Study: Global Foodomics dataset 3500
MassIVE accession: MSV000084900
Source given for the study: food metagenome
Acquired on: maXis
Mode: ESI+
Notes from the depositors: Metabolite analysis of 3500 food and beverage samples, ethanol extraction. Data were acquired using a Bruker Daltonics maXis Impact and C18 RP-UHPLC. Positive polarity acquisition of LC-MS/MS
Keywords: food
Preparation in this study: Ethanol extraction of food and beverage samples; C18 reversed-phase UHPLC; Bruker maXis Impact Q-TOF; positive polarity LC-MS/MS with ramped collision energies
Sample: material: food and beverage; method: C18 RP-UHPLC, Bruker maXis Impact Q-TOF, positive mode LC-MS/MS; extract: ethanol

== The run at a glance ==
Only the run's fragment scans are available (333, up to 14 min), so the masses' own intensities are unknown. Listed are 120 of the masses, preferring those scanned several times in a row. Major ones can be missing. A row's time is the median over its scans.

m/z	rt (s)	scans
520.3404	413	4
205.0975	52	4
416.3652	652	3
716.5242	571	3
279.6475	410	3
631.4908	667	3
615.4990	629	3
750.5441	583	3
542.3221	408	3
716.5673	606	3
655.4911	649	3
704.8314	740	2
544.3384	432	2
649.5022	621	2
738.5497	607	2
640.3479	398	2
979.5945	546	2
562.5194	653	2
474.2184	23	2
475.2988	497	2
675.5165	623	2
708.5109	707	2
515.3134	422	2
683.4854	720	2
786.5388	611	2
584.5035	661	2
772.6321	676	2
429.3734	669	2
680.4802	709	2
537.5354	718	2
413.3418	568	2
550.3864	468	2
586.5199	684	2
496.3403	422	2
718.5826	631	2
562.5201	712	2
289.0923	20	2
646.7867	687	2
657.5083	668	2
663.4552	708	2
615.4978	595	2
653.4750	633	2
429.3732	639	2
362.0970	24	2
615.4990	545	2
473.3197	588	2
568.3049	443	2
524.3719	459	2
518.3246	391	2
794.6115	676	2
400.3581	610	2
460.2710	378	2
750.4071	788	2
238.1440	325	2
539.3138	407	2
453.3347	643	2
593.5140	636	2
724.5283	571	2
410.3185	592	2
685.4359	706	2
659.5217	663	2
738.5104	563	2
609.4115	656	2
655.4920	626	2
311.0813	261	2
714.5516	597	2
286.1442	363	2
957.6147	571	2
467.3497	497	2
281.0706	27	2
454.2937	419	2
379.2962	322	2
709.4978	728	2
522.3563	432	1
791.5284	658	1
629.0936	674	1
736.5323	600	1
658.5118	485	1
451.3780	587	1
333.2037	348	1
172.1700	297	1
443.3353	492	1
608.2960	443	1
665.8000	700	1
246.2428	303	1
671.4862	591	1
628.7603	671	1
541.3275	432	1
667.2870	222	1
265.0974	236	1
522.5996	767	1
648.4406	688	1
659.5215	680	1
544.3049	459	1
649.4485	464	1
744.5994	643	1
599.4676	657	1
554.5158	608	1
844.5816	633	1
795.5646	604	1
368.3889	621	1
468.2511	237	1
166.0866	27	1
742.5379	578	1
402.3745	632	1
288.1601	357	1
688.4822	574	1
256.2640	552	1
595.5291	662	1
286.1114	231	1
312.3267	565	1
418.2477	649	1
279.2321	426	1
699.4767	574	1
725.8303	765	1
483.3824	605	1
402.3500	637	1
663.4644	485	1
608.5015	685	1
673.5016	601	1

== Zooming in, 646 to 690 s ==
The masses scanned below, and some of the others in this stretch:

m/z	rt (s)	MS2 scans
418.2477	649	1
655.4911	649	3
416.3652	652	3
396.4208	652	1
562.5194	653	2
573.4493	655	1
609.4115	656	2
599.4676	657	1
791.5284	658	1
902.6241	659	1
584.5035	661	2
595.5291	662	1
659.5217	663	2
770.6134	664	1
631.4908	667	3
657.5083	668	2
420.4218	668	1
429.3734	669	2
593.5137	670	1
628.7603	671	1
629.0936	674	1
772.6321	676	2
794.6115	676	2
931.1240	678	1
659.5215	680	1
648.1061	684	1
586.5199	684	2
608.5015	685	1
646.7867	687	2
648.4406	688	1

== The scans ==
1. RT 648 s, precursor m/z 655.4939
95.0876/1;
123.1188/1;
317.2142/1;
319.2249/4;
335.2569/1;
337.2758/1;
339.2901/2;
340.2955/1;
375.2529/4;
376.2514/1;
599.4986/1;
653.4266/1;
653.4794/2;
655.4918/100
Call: Ion formula probably C39H68NaO6+.
Assigned peaks:
- m/z 319.2249 C18H32NaO3+
- m/z 335.2569 C19H36NaO3+
- m/z 337.2758 C21H37O3+
- m/z 339.2901 C21H39O3+
- m/z 375.2529 C21H36NaO4+
- m/z 655.4918 C39H68NaO6+ (precursor)

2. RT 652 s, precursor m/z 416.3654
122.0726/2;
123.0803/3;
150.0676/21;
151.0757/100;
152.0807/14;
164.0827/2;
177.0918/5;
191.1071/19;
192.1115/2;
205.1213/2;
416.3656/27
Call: Ranked ion formulas (unconfirmed): C24H51NO2P+ 0.10.

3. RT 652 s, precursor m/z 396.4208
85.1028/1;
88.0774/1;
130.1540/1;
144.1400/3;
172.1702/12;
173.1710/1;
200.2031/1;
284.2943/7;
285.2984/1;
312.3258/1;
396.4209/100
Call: Ion formula C26H54NO+; adduct and structure open. A better scan would help confirm this.

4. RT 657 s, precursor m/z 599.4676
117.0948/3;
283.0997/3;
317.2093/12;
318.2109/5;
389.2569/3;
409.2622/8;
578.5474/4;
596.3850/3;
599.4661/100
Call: Ion formula probably C36H64NaO5+. A better scan would help confirm this.

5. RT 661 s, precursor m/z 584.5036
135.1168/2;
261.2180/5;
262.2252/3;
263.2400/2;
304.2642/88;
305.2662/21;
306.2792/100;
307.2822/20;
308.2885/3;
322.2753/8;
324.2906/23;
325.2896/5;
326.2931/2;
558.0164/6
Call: Likely formula C38H65NO3 ([M+H]+, ion C38H66NO3+). Estimated probability 0.84.
Possible structures for C38H65NO3 [M+H]+ (probability):
- 0.11 CCC=CCC=CCC=CCCCCCCCC(=O)NCCOC(=O)CCCCCCCC=CCC=CCCCCC (in silico)
- 0.89 not listed
Assigned peaks:
- m/z 304.2642 C20H34NO+
- m/z 306.2792 C20H36NO+
- m/z 322.2753 C20H36NO2+
- m/z 324.2906 C20H38NO2+
- m/z 325.2896 C24H37+

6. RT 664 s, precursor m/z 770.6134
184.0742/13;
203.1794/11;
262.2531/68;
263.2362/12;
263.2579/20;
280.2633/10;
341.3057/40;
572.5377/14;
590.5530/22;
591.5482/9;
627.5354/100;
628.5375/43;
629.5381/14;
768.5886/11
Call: Likely formula C44H83NO9 ([M+H]+, ion C44H84NO9+). Estimated probability 0.95. Class: Sphingolipids.
Assigned peaks:
- m/z 203.1794 C15H23+
- m/z 262.2531 C18H32N+
- m/z 341.3057 C21H41O3+
- m/z 590.5530 C38H72NO3+
- m/z 627.5354 C41H71O4+

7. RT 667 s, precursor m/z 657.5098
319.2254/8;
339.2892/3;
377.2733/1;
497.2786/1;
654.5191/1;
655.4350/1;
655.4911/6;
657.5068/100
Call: Likely formula C39H70O6 ([M+Na]+, ion C39H70NaO6+). A better scan would help confirm this. Estimated probability 0.71.
Assigned peaks:
- m/z 319.2254 C18H32NaO3+
- m/z 339.2892 C19H40NaO3+
- m/z 657.5068 C39H70NaO6+ (precursor)

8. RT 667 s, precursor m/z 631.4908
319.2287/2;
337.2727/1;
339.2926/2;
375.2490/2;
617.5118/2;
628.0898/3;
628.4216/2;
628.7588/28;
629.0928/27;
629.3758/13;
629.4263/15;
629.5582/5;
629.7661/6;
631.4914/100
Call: Ion formula probably C37H68NaO6+.

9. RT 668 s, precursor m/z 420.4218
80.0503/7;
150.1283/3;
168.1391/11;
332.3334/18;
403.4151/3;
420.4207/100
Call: Ranked ion formulas (unconfirmed): C28H54NO+ 0.56. Top candidate: [M+H]+ of C28H53NO. Under C28H54NO+: fragments: 332.3334 C23H42N+, 168.1391 C10H18NO+, 150.1283 C10H16N+, 80.0503 C5H6N+.

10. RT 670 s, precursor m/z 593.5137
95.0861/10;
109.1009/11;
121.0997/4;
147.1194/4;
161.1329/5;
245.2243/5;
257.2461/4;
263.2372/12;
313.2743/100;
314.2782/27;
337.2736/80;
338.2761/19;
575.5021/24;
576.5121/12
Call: Ion formula probably C37H69O5+.

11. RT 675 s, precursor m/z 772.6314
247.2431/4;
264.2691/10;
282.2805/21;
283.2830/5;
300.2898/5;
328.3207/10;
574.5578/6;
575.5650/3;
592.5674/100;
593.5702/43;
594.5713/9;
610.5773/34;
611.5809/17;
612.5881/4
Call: Likely formula C44H85NO9 ([M+H]+, ion C44H86NO9+). Estimated probability 0.99.
Assigned peaks:
- m/z 264.2691 C18H34N+
- m/z 282.2805 C18H36NO+
- m/z 300.2898 C18H38NO2+
- m/z 574.5578 C38H72NO2+
- m/z 592.5674 C38H74NO3+
- m/z 610.5773 C38H76NO4+

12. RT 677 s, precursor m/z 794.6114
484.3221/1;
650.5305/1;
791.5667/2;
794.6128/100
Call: Elutes with scan 11, and together they fit one molecule, C44H85NO9, as [M+H]+ there and [M+Na]+ here. That would make the ion C44H85NNaO9+.

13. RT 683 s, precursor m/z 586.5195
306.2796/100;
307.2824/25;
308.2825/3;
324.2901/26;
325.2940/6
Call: Likely formula C38H67NO3 ([M+H]+, ion C38H68NO3+). Estimated probability 0.89. Class: Fatty Acyls.
Possible structures for C38H67NO3 [M+H]+ (probability):
- 0.17 CCCCCC=CCC=CCCCCCCCC(=O)NCCOC(=O)CCCCCCCC=CCC=CCCCCC (in silico)
- 0.14 CCCCCC=CCC=CCCCCCCCC(=O)N(CCO)C(=O)CCCCCCCC=CCC=CCCCCC
- 0.69 not listed
Assigned peaks:
- m/z 306.2796 C20H36NO+
- m/z 324.2901 C20H38NO2+

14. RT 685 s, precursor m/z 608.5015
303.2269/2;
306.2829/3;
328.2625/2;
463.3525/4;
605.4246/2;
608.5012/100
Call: Appears at about the same time as scan 13, and the two masses fit one molecule, C38H67NO3, as [M+H]+ there and [M+Na]+ here. That would make the ion C38H67NNaO3+.

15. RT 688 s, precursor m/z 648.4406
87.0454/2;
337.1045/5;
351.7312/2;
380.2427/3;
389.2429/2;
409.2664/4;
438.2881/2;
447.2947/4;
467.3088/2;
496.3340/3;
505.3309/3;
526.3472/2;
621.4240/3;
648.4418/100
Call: Ion formula probably C39H63NNaO3S+. A better scan would help confirm this.

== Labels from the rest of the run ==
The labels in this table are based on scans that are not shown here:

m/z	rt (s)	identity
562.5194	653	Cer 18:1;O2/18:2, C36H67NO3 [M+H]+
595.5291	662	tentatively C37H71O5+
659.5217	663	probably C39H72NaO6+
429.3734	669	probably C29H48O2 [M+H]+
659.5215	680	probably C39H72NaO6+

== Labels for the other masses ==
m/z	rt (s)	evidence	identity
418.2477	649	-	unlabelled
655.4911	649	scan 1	tentatively C39H68NaO6+
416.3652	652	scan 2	unlabelled
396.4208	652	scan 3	probably C26H54NO+
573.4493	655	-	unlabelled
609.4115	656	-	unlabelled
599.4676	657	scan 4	tentatively C36H64NaO5+
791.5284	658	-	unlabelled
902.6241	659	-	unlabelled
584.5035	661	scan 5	probably C38H65NO3 [M+H]+
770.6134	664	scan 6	probably C44H83NO9 [M+H]+
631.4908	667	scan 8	tentatively C37H68NaO6+
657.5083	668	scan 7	probably C39H70O6 [M+Na]+
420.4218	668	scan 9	unlabelled
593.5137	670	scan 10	tentatively C37H69O5+
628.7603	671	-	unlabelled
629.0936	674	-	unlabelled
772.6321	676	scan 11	probably C44H85NO9 [M+H]+
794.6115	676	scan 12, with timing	probably [M+Na]+ of the molecule that gives 772.6321 (C44H85NO9)
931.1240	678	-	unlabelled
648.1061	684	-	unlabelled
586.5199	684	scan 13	probably C38H67NO3 [M+H]+
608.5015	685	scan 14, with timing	probably [M+Na]+ of the molecule that gives 586.5199 (C38H67NO3)
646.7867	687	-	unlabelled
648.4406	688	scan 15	tentatively C39H63NNaO3S+

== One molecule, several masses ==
- At 676 s, 2 masses probably come from one molecule, C44H85NO9: 772.6321 [M+H]+ and 794.6115 [M+Na]+.
- At 684 s, 2 masses probably come from one molecule, C38H67NO3: 586.5199 [M+H]+ and 608.5015 [M+Na]+.